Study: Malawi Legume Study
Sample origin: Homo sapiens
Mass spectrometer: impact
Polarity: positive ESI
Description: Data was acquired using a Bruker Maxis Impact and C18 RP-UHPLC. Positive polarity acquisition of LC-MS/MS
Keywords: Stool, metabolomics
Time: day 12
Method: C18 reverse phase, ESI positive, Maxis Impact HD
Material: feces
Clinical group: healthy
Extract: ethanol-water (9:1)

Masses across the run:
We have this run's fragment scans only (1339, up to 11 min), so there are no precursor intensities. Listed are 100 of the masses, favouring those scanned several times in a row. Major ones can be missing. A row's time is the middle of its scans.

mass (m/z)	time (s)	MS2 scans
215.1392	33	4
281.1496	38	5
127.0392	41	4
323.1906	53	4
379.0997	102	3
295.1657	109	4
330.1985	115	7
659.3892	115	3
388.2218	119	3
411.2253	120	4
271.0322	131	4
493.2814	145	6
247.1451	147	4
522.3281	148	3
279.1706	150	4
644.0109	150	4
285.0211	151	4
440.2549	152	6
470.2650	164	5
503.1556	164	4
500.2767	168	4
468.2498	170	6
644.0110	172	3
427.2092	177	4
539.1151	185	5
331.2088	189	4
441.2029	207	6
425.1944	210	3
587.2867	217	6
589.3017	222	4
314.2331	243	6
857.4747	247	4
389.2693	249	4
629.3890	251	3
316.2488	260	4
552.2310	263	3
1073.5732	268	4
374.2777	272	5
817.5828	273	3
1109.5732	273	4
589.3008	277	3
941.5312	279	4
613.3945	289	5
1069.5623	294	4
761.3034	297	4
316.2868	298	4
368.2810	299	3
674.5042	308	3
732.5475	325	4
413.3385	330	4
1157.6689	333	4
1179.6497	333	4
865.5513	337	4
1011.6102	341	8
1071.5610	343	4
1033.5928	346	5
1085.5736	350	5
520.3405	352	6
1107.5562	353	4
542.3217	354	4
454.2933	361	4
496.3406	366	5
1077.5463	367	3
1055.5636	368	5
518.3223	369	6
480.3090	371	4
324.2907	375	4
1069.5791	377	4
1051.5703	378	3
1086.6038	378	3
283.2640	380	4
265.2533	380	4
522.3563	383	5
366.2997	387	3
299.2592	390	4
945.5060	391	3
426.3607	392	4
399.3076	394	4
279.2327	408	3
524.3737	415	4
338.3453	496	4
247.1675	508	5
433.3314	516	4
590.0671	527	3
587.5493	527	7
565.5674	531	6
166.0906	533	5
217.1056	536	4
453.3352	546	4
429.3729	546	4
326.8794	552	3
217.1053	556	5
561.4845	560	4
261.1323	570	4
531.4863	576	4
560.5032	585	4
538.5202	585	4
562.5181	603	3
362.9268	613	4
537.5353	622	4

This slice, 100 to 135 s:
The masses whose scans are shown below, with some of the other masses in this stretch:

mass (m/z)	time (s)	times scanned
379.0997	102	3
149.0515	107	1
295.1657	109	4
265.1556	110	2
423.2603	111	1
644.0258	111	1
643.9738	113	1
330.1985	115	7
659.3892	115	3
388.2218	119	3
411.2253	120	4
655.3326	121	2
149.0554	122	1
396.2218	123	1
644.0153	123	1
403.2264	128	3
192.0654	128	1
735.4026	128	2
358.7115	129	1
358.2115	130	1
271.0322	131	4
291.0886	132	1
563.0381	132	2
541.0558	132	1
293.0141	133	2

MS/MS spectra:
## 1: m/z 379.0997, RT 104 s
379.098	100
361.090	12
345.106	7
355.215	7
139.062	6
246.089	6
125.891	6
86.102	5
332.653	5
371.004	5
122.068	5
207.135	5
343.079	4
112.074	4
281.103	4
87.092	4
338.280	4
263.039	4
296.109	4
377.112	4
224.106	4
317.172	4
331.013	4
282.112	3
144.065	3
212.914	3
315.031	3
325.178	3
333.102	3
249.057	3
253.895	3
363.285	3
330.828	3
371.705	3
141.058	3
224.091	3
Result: Ion formula probably C16H20NaO9+. This ion alone may not settle the call.

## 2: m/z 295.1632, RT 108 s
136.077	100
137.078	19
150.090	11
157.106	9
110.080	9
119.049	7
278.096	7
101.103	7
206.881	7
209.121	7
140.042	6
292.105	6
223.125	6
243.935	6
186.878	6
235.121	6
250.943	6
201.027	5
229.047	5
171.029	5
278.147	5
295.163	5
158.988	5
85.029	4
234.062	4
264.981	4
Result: Ion C15H23N2O4+, likely [M+H]+ of C15H22N2O4; structure open. A better scan would help confirm this.
Fragment ions:
  85.029 C4H5O2+
  119.049 C8H7O+
  136.077 C8H10NO+
  150.090 C9H12NO+
  295.163 C15H23N2O4+ precursor

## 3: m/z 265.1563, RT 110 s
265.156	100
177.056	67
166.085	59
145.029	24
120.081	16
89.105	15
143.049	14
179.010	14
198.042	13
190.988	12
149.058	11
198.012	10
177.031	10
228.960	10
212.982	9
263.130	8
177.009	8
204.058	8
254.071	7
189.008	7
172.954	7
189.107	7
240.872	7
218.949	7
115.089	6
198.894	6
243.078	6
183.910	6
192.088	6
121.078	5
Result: [M+H]+ of C14H20N2O3; a weak lead is Feruloylputrescine, COc1cc(C=CC(=O)NCCCCN)ccc1O or something close to it. A better scan would help confirm this.
Possible structures for C14H20N2O3 [M+H]+ (probability):
  Feruloylputrescine, COc1cc(C=CC(=O)NCCCCN)ccc1O 40%
  COc1ccc(C=CC(=O)NCCCCN)cc1O 15%
  other 45%
Fragment ions:
  120.081 C8H10N+
  143.049 C10H7O+
  145.029 C9H5O2+
  166.085 C9H12NO2+
  177.056 C10H9O3+
  265.156 C14H21N2O3+ precursor

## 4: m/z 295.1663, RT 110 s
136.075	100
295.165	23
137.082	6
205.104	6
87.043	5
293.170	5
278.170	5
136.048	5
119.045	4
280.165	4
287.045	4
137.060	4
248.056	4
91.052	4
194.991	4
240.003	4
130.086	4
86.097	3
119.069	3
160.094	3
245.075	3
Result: Likely H-Tyr-Leu-OH, CC(C)CC(NC(=O)C(N)Cc1ccc(O)cc1)C(=O)O or a close isomer (C15H22N2O4, [M+H]+).
Possible structures for C15H22N2O4 [M+H]+ (probability):
  H-Tyr-Leu-OH, CC(C)CC(NC(=O)C(N)Cc1ccc(O)cc1)C(=O)O 28%
  H-Tyr-Ile-OH, CCC(C)C(NC(=O)C(N)Cc1ccc(O)cc1)C(=O)O 10%
  other 62%
Fragment ions:
  87.043 C4H7O2+
  119.045 C3H7N2O3+
  136.075 C8H10NO+
  137.060 C8H9O2+
  295.165 C15H23N2O4+ precursor

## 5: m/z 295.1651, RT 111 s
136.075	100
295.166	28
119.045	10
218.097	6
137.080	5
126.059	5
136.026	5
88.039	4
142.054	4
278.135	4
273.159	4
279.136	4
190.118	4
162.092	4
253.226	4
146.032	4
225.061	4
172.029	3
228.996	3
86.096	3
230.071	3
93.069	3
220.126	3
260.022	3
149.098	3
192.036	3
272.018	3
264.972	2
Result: [M+H]+ of C15H22N2O4; a weak lead is H-Tyr-Ile-OH, CCC(C)C(NC(=O)C(N)Cc1ccc(O)cc1)C(=O)O or something close to it. Class: Carboxylic acids and derivatives.
Fragment ions:
  88.039 C3H6NO2+
  119.045 C3H7N2O3+
  136.075 C8H10NO+
  295.166 C15H23N2O4+ precursor

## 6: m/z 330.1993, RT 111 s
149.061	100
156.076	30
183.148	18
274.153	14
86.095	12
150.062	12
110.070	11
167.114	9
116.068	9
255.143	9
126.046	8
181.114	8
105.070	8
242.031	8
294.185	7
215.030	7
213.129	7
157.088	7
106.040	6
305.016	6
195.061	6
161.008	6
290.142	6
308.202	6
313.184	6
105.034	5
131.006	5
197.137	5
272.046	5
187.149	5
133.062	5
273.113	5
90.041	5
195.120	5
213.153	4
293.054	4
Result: Small ions: 105.070 C8H9+, 86.095 C5H12N+. No confident formula. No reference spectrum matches.

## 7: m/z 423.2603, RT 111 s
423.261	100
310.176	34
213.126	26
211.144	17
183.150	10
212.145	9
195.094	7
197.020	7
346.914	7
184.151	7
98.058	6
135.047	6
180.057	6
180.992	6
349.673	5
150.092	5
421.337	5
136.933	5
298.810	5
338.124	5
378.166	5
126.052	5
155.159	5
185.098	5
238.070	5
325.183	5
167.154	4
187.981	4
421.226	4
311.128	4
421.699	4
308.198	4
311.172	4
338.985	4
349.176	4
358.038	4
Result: Ion formula probably C21H35N4O5+.
Possible structures for C21H34N4O5 [M+H]+ (probability):
  CCC(C)C(N)C(=O)N1CCCC1C(=O)N1CCCC1C(=O)N1CCCC1C(=O)O (in silico) 6%
  CC(C)CC(N)C(=O)N1CCCC1C(=O)N1CCCC1C(=O)N1CCCC1C(=O)O (in silico) 4%
  other 90%
Fragment ions:
  150.092 C9H12NO+
  167.154 C10H19N2+
  183.150 C10H19N2O+
  197.020 C7H5N2O5+
  211.144 C11H19N2O2+
  212.145 C15H18N+
  213.126 C13H15N3+•
  238.070 C11H12NO5+
  308.198 C16H26N3O3+
  310.176 C15H24N3O4+
  311.172 C14H23N4O4+
  349.176 C18H25N2O5+
  423.261 C21H35N4O5+ precursor

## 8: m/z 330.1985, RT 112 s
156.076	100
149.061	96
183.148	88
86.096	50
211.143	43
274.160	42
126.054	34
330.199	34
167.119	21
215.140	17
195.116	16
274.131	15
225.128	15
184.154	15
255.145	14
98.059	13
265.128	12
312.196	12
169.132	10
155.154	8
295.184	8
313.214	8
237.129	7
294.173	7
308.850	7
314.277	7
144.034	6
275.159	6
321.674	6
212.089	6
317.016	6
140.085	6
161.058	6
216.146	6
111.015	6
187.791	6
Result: Small ions: 167.119 C9H15N2O+, 155.154 C9H19N2+, 86.096 C5H12N+. No confident formula. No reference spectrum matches.

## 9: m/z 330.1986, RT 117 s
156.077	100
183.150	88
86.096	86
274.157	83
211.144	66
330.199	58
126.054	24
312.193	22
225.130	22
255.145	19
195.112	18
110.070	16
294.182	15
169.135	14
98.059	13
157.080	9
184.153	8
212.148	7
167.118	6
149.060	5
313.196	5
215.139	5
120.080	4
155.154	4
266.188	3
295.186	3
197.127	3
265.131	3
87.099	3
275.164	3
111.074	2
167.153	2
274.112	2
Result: Small ions: 169.135 C9H17N2O+, 86.096 C5H12N+. No confident formula. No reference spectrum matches.

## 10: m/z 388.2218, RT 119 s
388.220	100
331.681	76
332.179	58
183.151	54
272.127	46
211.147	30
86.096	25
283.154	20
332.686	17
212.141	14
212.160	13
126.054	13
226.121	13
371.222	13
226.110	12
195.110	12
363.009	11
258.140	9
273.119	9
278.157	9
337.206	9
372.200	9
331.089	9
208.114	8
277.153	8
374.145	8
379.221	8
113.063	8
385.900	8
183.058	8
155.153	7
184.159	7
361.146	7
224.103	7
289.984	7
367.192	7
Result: Ion formula probably C19H31N3NaO4+. This ion alone may not settle the call.

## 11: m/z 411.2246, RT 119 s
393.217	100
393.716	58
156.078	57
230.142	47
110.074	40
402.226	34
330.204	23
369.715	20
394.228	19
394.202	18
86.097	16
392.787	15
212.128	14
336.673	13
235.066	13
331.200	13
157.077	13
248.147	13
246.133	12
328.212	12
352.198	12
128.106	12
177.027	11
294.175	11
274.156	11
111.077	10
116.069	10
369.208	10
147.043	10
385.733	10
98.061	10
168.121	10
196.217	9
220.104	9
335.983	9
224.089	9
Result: Small ions: 98.061 C5H8NO+, 86.097 C5H12N+. No confident formula. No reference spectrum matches.

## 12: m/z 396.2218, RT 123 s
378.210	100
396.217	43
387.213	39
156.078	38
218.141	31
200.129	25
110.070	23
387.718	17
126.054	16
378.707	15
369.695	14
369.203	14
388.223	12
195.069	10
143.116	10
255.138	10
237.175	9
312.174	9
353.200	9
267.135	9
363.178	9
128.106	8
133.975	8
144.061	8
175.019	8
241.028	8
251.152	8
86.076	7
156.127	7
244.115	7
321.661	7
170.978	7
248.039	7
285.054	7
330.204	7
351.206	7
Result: Mass differences fit H2O to 378.210. No confident formula. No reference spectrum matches.

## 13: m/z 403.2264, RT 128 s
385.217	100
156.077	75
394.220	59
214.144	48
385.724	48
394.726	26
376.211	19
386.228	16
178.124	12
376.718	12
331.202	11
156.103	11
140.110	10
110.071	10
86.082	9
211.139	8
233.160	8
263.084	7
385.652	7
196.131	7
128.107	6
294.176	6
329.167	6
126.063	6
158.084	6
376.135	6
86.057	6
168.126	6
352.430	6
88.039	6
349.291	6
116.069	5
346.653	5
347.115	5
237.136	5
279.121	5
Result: Mass differences fit H2O to 385.217. Small ions: 156.103 C8H14NO2+, 88.039 C3H6NO2+. No confident formula. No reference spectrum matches.

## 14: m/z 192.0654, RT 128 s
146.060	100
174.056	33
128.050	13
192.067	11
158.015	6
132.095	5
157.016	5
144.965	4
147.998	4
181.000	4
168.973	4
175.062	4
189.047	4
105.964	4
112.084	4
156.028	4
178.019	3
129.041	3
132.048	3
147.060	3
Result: Tentatively (2-oxo-2,3-dihydro-1H-indol-3-yl)acetic acid, O=C(O)CC1C(O)=Nc2ccccc21 (C10H9NO3, [M+H]+). A better scan would help confirm this.
Possible structures for C10H9NO3 [M+H]+ (probability):
  (2-oxo-2,3-dihydro-1H-indol-3-yl)acetic acid, O=C(O)CC1C(O)=Nc2ccccc21 57%
  5-hydroxyindole-3-acetic acid, O=C(O)Cc1c[nH]c2ccc(O)cc12 4%
  other 39%
Fragment ions:
  128.050 C9H6N+
  146.060 C9H8NO+
  192.067 C10H10NO3+ precursor

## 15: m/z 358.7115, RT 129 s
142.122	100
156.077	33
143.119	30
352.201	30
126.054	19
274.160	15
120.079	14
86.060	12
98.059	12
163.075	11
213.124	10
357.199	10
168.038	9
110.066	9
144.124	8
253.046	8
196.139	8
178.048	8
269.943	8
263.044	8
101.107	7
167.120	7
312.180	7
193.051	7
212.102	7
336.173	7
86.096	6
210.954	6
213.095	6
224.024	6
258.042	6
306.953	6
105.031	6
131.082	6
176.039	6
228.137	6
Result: Small ions: 143.119 C7H15N2O+, 101.107 C5H13N2+, 86.096 C5H12N+, 86.060 C4H8NO+. No confident formula. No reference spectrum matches.

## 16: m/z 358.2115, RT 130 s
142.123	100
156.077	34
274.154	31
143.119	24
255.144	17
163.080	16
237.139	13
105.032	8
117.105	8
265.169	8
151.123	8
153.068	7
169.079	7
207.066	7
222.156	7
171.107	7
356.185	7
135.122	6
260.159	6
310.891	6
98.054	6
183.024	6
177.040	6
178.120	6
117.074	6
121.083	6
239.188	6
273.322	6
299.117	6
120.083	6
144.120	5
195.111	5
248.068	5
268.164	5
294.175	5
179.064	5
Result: Small ions: 151.123 C9H15N2+, 143.119 C7H15N2O+. No confident formula. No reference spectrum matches.

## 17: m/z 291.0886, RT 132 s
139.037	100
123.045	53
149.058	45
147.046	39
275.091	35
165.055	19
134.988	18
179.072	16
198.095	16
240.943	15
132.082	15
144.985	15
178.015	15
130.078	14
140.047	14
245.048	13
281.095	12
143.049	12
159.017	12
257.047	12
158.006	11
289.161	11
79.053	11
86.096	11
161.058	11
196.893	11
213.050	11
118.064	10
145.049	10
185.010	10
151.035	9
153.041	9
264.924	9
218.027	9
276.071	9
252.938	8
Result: Mass differences fit C2H6O to 245.048. Small ions: 86.096 C5H12N+. No confident formula. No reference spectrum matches.

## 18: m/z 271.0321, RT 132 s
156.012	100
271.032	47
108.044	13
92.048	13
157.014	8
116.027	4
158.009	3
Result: sulfamethizole, C9H10N4O2S2, [M+H]+, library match (level 2). SMILES Cc1nnc(NS(=O)(=O)c2ccc(N)cc2)s1.
Fragment ions:
  92.048 C6H6N+ from *c1ccc(N)cc1
  108.044 C6H6NO+
  116.027 C3H6N3S+
  156.012 C6H6NO2S+ from *S(=O)(=O)c1ccc(N)cc1
  158.009 C6H8NS2+
  271.032 C9H11N4O2S2+ precursor

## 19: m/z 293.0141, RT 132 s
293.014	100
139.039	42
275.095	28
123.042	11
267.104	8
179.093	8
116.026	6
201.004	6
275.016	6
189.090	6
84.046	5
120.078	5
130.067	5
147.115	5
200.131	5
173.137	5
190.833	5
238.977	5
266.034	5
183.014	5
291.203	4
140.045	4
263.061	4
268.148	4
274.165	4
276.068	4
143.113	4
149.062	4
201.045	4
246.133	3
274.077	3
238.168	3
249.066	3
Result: Comes out with scan 18, and together they fit one molecule, C9H10N4O2S2, as [M+H]+ there and [M+Na]+ here. The ion is then C9H10N4NaO2S2+.

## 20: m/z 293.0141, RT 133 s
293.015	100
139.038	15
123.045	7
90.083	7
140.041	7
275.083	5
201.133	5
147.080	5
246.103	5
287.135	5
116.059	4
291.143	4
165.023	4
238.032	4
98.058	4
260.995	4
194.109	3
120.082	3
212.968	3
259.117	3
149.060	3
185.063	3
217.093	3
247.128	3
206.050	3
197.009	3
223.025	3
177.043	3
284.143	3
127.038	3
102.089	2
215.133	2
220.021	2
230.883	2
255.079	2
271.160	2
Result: Elutes with scan 18, and the two masses fit one molecule, C9H10N4O2S2, as [M+H]+ there and [M+Na]+ here. The ion is then C9H10N4NaO2S2+.

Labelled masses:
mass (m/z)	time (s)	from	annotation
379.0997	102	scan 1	tentatively C16H20NaO9+
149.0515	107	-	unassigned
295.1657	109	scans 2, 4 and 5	likely H-Tyr-Leu-OH or an isomer, C15H22N2O4 [M+H]+
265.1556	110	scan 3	tentatively Feruloylputrescine or an isomer, C14H20N2O3 [M+H]+
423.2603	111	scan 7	tentatively C21H35N4O5+
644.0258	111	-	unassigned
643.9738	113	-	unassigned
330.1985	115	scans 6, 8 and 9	unassigned
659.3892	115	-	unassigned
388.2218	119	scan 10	tentatively C19H31N3NaO4+
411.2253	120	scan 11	unassigned
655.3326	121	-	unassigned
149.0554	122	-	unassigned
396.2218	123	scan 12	unassigned
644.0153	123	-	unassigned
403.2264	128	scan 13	unassigned
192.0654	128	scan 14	tentatively (2-oxo-2,3-dihydro-1H-indol-3-yl)acetic acid, C10H9NO3 [M+H]+
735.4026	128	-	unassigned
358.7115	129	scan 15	unassigned
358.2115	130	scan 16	unassigned
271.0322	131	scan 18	putatively sulfamethizole, C9H10N4O2S2 [M+H]+, often an added standard
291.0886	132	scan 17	unassigned
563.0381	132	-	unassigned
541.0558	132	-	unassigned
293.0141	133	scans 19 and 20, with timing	probably [M+Na]+ of the molecule that gives 271.0322 (putatively sulfamethizole), often an added standard

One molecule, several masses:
- At 131 s, 2 masses probably come from one molecule, putatively sulfamethizole (C9H10N4O2S2), often an added standard: 271.0322 [M+H]+ and 293.0141 [M+Na]+.